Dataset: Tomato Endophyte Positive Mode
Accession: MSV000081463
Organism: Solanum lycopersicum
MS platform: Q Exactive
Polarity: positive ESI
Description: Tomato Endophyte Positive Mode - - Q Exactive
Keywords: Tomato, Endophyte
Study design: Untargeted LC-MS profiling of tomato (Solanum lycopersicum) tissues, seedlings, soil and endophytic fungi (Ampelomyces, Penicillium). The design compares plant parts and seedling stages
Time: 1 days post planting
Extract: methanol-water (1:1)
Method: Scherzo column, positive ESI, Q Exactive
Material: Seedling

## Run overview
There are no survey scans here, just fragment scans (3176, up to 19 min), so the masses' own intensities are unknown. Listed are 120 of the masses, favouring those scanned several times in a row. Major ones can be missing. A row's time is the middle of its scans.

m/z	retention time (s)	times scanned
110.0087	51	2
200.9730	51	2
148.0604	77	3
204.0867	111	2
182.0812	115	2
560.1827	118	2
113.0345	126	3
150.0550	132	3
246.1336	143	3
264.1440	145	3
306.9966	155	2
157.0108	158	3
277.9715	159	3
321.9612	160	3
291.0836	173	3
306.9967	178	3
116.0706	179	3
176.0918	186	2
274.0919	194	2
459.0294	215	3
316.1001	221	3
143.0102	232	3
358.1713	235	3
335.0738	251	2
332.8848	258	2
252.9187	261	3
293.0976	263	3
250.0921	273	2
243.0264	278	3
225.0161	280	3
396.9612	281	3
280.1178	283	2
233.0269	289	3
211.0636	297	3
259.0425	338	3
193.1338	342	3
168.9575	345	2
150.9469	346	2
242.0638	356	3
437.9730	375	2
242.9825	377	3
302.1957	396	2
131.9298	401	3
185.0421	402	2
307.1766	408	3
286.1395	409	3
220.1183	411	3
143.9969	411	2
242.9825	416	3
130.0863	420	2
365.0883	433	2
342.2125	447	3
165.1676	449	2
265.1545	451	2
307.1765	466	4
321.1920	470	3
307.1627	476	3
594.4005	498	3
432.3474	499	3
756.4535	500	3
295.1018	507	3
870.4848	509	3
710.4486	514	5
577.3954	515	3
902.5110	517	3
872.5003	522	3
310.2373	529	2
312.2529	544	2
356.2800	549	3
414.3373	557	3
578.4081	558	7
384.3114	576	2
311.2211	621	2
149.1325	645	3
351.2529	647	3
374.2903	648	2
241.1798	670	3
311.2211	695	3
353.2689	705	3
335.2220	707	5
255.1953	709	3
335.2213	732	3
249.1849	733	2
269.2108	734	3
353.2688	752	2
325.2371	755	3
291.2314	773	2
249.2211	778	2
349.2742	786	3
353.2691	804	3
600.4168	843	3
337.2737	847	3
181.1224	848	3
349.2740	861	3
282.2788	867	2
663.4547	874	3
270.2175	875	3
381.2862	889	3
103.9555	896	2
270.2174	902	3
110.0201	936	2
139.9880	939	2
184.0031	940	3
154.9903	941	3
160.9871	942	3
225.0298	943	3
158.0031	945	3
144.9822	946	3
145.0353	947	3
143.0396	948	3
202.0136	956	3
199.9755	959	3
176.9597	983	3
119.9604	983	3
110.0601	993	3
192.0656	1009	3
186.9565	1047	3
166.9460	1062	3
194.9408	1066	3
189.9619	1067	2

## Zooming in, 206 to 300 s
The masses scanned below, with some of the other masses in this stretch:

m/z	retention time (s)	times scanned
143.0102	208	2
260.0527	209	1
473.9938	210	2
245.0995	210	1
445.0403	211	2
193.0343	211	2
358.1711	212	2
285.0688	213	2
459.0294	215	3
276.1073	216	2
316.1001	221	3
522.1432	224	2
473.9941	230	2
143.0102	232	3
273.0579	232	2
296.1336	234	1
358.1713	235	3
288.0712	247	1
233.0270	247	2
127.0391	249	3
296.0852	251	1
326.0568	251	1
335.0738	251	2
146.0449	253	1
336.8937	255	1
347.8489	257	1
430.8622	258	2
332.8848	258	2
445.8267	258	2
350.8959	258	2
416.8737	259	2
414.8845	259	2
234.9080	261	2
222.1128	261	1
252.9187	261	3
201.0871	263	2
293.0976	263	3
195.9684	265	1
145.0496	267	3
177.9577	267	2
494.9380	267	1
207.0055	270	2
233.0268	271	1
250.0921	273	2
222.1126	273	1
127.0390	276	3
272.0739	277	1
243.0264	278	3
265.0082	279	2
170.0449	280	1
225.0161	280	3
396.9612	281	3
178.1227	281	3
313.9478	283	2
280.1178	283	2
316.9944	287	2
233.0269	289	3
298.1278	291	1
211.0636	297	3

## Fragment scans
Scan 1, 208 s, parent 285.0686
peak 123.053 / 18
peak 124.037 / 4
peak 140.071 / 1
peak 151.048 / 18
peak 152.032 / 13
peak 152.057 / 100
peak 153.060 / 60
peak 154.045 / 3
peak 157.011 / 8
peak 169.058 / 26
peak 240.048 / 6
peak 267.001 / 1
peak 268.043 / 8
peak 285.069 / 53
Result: Ion formula probably C9H14N2NaO7+.

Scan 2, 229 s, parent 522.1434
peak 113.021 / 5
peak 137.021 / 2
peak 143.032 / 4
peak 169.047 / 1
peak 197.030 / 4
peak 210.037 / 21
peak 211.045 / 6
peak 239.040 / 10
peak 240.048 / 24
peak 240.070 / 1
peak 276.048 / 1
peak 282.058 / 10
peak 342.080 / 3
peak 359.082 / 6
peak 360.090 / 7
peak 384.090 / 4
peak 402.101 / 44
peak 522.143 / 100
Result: Ranked ion formulas (unconfirmed): C18H29NNaO15+, score 0.63. The first would be C18H29NO15 as [M+Na]+. If C18H29NNaO15+: fragments: 402.101 C14H21NNaO11+, 384.090 C14H19NNaO10+, 360.090 C12H19NNaO10+, 359.082 C11H19O13+, 342.080 C12H17NNaO9+, 282.058 C10H13NNaO7+, 240.048 C8H11NNaO6+, 239.040 C7H11O9+, 211.045 C6H11O8+, 210.037 C7H9NNaO5+, 197.030 C5H9O8+, 143.032 C4H8NaO4+, 113.021 C3H6NaO3+. Losses from the precursor: C6H10O5 to 360.090.

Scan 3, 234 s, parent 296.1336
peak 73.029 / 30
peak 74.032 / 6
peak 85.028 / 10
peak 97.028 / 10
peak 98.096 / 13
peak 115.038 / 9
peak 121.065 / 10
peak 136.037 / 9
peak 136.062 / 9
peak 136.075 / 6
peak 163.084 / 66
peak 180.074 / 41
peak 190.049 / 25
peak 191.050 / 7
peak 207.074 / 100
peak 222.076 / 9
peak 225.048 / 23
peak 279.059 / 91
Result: Low-mass fragments fit 115.038 C5H7O3+, 98.096 C6H12N+, 85.028 C4H5O2+, 73.029 C3H5O2+.

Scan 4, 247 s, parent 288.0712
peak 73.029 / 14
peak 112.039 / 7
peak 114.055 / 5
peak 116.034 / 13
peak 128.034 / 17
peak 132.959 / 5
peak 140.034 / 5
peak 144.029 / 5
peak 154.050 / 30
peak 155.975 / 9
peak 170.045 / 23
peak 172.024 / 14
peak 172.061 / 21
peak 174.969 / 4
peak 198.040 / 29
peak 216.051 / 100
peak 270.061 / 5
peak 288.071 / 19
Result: The ion is C11H14NO8+. Estimated probability 0.93.
Peak formulas, by exact mass: 288.071 C11H14NO8+ (precursor) | 270.061 C11H12NO7+ loss of H2O | 216.051 C8H10NO6+ loss of C3H4O2 | 198.040 C8H8NO5+ loss of C3H6O3 | 172.061 C7H10NO4+ | 172.024 C6H6NO5+ | 170.045 C7H8NO4+ | 154.050 C7H8NO3+ | 144.029 C5H6NO4+ | 140.034 C6H6NO3+ | 128.034 C5H6NO3+ | 116.034 C4H6NO3+ | 114.055 C5H8NO2+ | 112.039 C5H6NO2+ | 73.029 C3H5O2+

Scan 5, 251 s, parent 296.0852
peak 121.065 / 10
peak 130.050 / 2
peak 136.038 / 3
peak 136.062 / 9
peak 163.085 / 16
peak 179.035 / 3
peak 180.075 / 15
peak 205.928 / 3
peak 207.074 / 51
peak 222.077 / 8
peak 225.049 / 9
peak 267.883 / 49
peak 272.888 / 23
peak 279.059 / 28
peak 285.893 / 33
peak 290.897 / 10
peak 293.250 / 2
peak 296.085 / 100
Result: Losses from the precursor: NH3 to 279.059. Low-mass fragments fit 136.062 C5H6N5+.

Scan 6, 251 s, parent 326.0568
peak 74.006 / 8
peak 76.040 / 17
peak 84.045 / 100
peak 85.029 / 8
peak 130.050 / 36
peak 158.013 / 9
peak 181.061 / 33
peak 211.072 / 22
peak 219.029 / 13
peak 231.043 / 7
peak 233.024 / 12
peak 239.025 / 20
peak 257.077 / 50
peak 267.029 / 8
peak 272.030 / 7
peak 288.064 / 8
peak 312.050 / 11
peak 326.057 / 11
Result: Ranked ion formulas (unconfirmed): C14H13N3NaO3S+, score 0.10. Low-mass fragments fit 85.029 C4H5O2+, 84.045 C4H6NO+, 76.040 C2H6NO2+.

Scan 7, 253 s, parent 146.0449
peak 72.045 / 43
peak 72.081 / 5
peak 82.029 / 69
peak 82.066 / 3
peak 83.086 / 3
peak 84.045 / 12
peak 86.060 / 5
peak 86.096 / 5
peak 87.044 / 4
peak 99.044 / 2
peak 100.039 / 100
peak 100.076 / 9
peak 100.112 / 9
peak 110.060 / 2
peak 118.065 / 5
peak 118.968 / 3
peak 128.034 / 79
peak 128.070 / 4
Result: The ion is C5H8NO4+. Estimated probability 1.00.
Peak formulas, by exact mass: 128.034 C5H6NO3+ loss of H2O | 100.039 C4H6NO2+ loss of CH2O2 | 84.045 C4H6NO+ loss of CH2O3 | 82.029 C4H4NO+ loss of CH2O2 + H2O | 72.045 C3H6NO+ loss of C2H2O3

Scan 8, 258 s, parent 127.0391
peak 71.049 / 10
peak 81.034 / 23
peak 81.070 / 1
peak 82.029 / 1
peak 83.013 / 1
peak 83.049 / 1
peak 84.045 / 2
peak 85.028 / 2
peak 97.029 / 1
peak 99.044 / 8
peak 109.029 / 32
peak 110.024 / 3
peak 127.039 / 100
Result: The ion is C6H7O3+. Estimated probability 1.00.
Peak formulas, by exact mass: 127.039 C6H7O3+ (precursor) | 109.029 C6H5O2+ loss of H2O | 99.044 C5H7O2+ loss of CO | 97.029 C5H5O2+ loss of CH2O | 85.028 C4H5O2+ loss of C2H2O | 81.034 C5H5O+ loss of CH2O2 | 71.049 C4H7O+ loss of C2O2

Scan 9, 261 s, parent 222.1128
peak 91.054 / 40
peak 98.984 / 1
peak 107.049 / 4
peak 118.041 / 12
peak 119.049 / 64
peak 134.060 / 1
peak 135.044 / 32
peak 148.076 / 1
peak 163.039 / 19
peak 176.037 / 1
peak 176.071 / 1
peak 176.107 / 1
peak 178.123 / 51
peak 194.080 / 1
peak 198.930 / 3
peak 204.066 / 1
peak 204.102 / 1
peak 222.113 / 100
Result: The ion is C12H16NO3+. Estimated probability 1.00.
Peak formulas, by exact mass: 222.113 C12H16NO3+ (precursor) | 178.123 C11H16NO+ loss of CO2 | 163.039 C9H7O3+ loss of C3H9N | 135.044 C8H7O2+ loss of C4H9NO | 119.049 C8H7O+ | 118.041 C8H6O+• | 107.049 C7H7O+ | 91.054 C7H7+

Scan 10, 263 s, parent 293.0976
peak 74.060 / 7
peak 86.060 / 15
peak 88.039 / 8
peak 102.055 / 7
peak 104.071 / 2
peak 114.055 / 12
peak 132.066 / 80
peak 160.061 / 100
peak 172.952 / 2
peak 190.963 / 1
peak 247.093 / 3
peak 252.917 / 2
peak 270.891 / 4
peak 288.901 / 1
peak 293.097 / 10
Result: C10H16N2O8, seen as [M+H]+. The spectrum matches EDTA, O=C(O)CN(CCN(CC(=O)O)CC(=O)O)CC(=O)O (MSI level 2).
Peak formulas, by exact mass: 293.097 C10H17N2O8+ (precursor) | 247.093 C9H15N2O6+ loss of CH2O2 | 160.061 C6H10NO4+ from *CCN(CC(=O)O)CC(=O)O | 132.066 C5H10NO3+ | 114.055 C5H8NO2+ | 104.071 C4H10NO2+ | 102.055 C4H8NO2+ | 88.039 C3H6NO2+ | 86.060 C4H8NO+ | 74.060 C3H8NO+

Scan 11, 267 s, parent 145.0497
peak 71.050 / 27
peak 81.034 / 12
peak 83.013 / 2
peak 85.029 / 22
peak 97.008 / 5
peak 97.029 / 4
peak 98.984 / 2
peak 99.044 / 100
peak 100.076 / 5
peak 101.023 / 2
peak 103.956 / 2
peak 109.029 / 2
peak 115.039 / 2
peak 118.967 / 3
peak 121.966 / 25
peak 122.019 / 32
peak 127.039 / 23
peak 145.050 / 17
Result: The ion is C6H9O4+. Estimated probability 1.00.
Peak formulas, by exact mass: 145.050 C6H9O4+ (precursor) | 127.039 C6H7O3+ loss of H2O | 99.044 C5H7O2+ loss of CH2O2 | 97.029 C5H5O2+ loss of CH4O2 | 85.029 C4H5O2+ loss of C2H4O2 | 81.034 C5H5O+ loss of CH2O2 + H2O | 71.050 C4H7O+ loss of C2H2O3

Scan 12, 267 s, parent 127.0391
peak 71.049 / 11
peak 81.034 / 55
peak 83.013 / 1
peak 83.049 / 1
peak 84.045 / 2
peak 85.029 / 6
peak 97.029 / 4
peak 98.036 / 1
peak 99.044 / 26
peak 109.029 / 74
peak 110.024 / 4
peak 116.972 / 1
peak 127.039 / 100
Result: The ion is C6H7O3+. Estimated probability 1.00.
Peak formulas, by exact mass: 127.039 C6H7O3+ (precursor) | 109.029 C6H5O2+ loss of H2O | 99.044 C5H7O2+ loss of CO | 97.029 C5H5O2+ loss of CH2O | 85.029 C4H5O2+ loss of C2H2O | 81.034 C5H5O+ loss of CH2O2 | 71.049 C4H7O+ loss of C2O2

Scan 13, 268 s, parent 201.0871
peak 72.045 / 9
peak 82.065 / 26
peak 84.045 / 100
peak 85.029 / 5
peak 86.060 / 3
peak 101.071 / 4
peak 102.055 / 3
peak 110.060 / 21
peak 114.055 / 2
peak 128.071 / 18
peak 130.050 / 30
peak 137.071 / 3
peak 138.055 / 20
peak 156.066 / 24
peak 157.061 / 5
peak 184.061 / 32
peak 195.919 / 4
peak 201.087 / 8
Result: The ion is C8H13N2O4+. Estimated probability 0.99. Likely class: Carboxylic acids and derivatives.
Peak formulas, by exact mass: 201.087 C8H13N2O4+ (precursor) | 184.061 C8H10NO4+ loss of NH3 | 157.061 C6H9N2O3+ loss of C2H4O | 156.066 C7H10NO3+ loss of CH3NO | 138.055 C7H8NO2+ loss of CH5NO2 | 130.050 C5H8NO3+ loss of C3H5NO | 128.071 C6H10NO2+ loss of C2H3NO2 | 110.060 C6H8NO+ loss of C2H5NO3 | 101.071 C4H9N2O+ | 85.029 C4H5O2+ | 84.045 C4H6NO+ | 82.065 C5H8N+ | 72.045 C3H6NO+

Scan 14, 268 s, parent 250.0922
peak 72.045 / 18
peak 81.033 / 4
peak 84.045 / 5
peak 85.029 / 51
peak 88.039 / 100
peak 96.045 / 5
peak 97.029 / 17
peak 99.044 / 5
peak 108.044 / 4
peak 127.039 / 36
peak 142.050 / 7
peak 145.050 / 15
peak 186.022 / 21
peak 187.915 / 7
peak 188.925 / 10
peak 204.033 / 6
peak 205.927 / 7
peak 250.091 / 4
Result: The ion is C9H16NO7+. Estimated probability 0.99.
Peak formulas, by exact mass: 250.091 C9H16NO7+ (precursor) | 145.050 C6H9O4+ | 142.050 C6H8NO3+ | 127.039 C6H7O3+ | 108.044 C6H6NO+ | 99.044 C5H7O2+ | 97.029 C5H5O2+ | 96.045 C5H6NO+ | 88.039 C3H6NO2+ | 85.029 C4H5O2+ | 84.045 C4H6NO+ | 81.033 C5H5O+ | 72.045 C3H6NO+

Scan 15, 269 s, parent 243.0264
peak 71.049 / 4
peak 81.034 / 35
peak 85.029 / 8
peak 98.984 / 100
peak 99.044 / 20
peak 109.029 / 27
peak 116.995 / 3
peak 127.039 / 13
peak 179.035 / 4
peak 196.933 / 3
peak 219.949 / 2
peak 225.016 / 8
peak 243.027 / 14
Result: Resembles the [M+H-H2O]+ spectrum of 6-phosphogluconic acid (O=C(O)C(O)C(O)C(O)C(O)COP(=O)(O)O, m/z 259.0213); the precursor differs by -O. Ion formula C6H12O8P+. The scaffold is a hypothesis.
Peak formulas, by exact mass: 243.027 C6H12O8P+ (precursor) | 109.029 C6H5O2+ | 99.044 C5H7O2+ | 98.984 H4O4P+ | 85.029 C4H5O2+ | 81.034 C5H5O+ | 71.049 C4H7O+

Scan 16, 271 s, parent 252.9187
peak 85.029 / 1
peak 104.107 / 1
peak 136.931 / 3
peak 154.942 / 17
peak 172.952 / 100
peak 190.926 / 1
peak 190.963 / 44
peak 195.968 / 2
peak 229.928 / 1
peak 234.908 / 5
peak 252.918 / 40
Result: Likely inorganic or metal-containing ion. Estimated probability 0.80.

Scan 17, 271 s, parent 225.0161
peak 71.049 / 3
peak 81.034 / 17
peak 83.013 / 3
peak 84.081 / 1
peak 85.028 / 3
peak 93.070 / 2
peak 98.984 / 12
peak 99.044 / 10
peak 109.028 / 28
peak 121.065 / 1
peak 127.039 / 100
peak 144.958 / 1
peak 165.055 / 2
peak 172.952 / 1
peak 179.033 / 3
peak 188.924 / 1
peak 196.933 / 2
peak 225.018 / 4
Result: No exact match. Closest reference: Glucosamine 6-phosphate, NC1C(O)OC(COP(=O)(O)O)C(O)C1O ([M+H-2H2O]+ 224.0319), shifted by +0.9840 (+O -HN). Ion formula C6H10O7P+. The scaffold is a hypothesis.
Peak formulas, by exact mass: 225.018 C6H10O7P+ (precursor) | 127.039 C6H7O3+ loss of H3PO4 | 109.028 C6H5O2+ | 99.044 C5H7O2+ | 85.028 C4H5O2+ | 81.034 C5H5O+ | 71.049 C4H7O+

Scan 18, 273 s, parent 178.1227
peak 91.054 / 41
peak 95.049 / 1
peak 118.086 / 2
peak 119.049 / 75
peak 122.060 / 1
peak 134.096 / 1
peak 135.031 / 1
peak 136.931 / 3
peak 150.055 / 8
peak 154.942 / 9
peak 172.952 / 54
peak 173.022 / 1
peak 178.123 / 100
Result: The ion is C11H16NO+. Estimated probability 1.00.
Peak formulas, by exact mass: 178.123 C11H16NO+ (precursor) | 119.049 C8H7O+ loss of C3H9N | 91.054 C7H7+ loss of C4H9NO
Possible structures for C11H16NO [M]+ (probability): (2-formylphenyl)methyl-trimethylazanium, C[N+](C)(C)Cc1ccccc1C=O, p=0.25 | [(E)-2-(4-hydroxyphenyl)ethenyl]-trimethylazanium, C[N+](C)(C)C=Cc1ccc(O)cc1, p=0.06 | trimethyl(phenacyl)azanium, C[N+](C)(C)CC(=O)c1ccccc1, p=0.05 | trimethyl-(4-methylbenzoyl)azanium, Cc1ccc(C(=O)[N+](C)(C)C)cc1, p=0.04 | something else, p=0.60

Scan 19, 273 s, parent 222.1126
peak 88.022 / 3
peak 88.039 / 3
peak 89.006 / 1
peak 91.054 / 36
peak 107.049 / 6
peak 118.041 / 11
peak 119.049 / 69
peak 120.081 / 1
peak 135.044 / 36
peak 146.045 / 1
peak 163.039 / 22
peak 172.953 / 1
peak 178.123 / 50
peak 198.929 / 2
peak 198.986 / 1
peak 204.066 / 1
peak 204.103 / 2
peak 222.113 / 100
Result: The ion is C12H16NO3+. Estimated probability 1.00.
Peak formulas, by exact mass: 222.113 C12H16NO3+ (precursor) | 178.123 C11H16NO+ loss of CO2 | 163.039 C9H7O3+ loss of C3H9N | 135.044 C8H7O2+ loss of C4H9NO | 119.049 C8H7O+ | 118.041 C8H6O+• | 107.049 C7H7O+ | 91.054 C7H7+

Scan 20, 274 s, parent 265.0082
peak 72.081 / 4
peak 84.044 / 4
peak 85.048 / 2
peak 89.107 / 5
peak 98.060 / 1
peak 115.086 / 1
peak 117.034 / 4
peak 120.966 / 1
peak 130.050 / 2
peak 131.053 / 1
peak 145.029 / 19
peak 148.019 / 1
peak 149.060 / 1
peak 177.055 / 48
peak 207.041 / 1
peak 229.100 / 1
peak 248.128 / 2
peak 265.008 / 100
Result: The ion is C6H11NaO8P+. Another ion of the same compound would help confirm this.

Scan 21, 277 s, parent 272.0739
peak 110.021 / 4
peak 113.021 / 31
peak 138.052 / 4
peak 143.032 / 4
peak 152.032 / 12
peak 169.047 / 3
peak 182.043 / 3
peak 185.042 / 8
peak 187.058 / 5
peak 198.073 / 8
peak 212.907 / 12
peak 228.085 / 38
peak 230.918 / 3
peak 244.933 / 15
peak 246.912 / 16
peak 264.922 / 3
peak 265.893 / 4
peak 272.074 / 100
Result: Ion C9H15NNaO7+, likely [M+Na]+ of C9H15NO7; structure open. Estimated probability 0.94.
Peak formulas, by exact mass: 272.074 C9H15NNaO7+ (precursor) | 228.085 C8H15NNaO5+ loss of CO2 | 198.073 C7H13NNaO4+ loss of C2H2O3 | 187.058 C6H12NaO5+ loss of C3H3NO2 | 185.042 C6H10NaO5+ loss of C3H5NO2 | 182.043 C6H9NNaO4+ loss of C3H6O3 | 169.047 C6H10NaO4+ | 152.032 C5H7NNaO3+ | 143.032 C4H8NaO4+ | 138.052 C5H9NNaO2+ | 113.021 C3H6NaO3+ | 110.021 C3H5NNaO2+
Possible structures for C9H15NO7 [M+Na]+ (probability): CC(N=CC1(O)OCC(O)C(O)C1O)C(=O)O, p=0.06 | CC(=NC1C(O)OC(CO)C(O)C1O)C(=O)O, p=0.04 | something else, p=0.90

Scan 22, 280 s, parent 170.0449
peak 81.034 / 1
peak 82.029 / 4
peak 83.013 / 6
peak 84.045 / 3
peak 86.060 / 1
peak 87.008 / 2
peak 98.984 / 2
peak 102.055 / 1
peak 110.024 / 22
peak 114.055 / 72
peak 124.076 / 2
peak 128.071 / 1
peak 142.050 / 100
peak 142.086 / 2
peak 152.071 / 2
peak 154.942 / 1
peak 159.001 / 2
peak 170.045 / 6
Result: The ion is C7H8NO4+. Estimated probability 1.00.
Peak formulas, by exact mass: 170.045 C7H8NO4+ (precursor) | 142.050 C6H8NO3+ loss of CO | 114.055 C5H8NO2+ loss of C2O2 | 110.024 C5H4NO2+ loss of C2H4O2 | 83.013 C4H3O2+ loss of C3H5NO2
Possible structures (probability): Macpca, O=C(O)CC(=O)NC1(C(=O)O)CC1 as [M+H-H2O]+, p=0.22 | CC(O)C(NC(=O)CC(=O)O)C(=O)O as [M+H-2H2O]+ (in silico), p=0.04 | something else, p=0.74

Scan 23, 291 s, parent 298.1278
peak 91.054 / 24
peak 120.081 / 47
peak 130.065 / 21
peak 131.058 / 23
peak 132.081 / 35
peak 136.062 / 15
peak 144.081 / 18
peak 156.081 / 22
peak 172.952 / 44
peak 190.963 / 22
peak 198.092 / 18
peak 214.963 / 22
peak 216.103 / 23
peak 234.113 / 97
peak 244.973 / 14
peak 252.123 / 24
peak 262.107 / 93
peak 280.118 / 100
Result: Ion C14H20NO6+, likely [M+H]+ of C14H19NO6; structure open. Estimated probability 0.95.
Peak formulas, by exact mass: 280.118 C14H18NO5+ loss of H2O | 262.107 C14H16NO4+ loss of 2 H2O | 252.123 C13H18NO4+ loss of CH2O2 | 234.113 C13H16NO3+ loss of CH2O2 + H2O | 216.103 C13H14NO2+ | 198.092 C13H12NO+ | 156.081 C11H10N+ | 144.081 C10H10N+ | 132.081 C9H10N+ | 130.065 C9H8N+ | 120.081 C8H10N+ | 91.054 C7H7+
Possible structures for C14H19NO6 [M+H]+ (probability): O=C(O)C(Cc1ccccc1)NCC1(O)OCC(O)C1O, p=0.24 | O=C(O)C(Cc1ccccc1)NCC(=O)C(O)C(O)CO, p=0.19 | something else, p=0.57

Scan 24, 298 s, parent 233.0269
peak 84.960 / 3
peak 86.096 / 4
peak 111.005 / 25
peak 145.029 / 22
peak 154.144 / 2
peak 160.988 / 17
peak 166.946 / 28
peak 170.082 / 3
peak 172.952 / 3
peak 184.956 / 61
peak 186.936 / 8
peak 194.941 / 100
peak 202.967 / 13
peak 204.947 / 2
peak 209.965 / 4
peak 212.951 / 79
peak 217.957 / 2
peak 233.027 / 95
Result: Likely inorganic or metal-containing ion. Estimated probability 0.80.

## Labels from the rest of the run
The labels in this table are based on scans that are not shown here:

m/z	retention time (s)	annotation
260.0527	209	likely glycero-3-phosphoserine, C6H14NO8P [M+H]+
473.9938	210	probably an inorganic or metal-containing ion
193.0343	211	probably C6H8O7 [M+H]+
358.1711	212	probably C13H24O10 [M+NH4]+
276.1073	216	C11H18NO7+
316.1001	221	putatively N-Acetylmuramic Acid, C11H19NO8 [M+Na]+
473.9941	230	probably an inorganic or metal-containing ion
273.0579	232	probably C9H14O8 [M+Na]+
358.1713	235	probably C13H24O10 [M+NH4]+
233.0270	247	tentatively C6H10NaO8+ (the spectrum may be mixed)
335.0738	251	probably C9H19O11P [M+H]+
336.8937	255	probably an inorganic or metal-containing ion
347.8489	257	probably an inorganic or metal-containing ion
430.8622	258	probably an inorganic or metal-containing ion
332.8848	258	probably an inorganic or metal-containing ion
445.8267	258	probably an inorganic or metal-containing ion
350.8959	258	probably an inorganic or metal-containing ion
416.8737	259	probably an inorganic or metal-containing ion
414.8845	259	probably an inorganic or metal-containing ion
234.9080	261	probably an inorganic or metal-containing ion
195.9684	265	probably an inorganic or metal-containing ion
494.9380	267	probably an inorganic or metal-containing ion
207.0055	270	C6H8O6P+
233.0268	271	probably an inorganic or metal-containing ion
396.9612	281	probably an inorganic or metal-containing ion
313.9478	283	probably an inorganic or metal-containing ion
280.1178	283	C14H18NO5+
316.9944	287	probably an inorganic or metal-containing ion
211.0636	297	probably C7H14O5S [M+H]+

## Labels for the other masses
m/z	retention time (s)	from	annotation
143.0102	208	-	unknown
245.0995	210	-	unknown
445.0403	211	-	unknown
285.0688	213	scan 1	tentatively C9H14N2NaO7+
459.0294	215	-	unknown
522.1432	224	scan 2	unknown
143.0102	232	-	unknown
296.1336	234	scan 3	unknown
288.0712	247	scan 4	C11H14NO8+
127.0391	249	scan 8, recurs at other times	C6H7O3+ (perhaps background, or a peak's tail)
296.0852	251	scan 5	unknown
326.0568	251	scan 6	unknown
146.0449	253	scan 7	C5H8NO4+
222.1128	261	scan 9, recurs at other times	C12H16NO3+ (perhaps background, or a peak's tail)
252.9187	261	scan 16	probably an inorganic or metal-containing ion
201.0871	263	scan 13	C8H13N2O4+
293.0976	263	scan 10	putatively EDTA, C10H16N2O8 [M+H]+, usually a lab contaminant
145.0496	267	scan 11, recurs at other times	C6H9O4+ (perhaps background, or a peak's tail)
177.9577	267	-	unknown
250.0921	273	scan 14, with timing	probably [M+H]+ of the molecule that gives 272.0739 (C9H15NO7)
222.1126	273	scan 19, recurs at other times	C12H16NO3+ (perhaps background, or a peak's tail)
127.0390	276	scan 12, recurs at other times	C6H7O3+ (perhaps background, or a peak's tail)
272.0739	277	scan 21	probably C9H15NO7 [M+Na]+
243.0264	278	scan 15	C6H12O8P+
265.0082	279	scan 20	probably C6H11NaO8P+
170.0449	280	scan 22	C7H8NO4+
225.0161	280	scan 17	C6H10O7P+
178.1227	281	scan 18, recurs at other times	C11H16NO+ (perhaps background, or a peak's tail)
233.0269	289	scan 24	probably an inorganic or metal-containing ion
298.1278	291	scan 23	probably C14H19NO6 [M+H]+

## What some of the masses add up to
- At 277 s, 2 masses probably come from one molecule, C9H15NO7: 272.0739 [M+Na]+ and 250.0921 [M+H]+.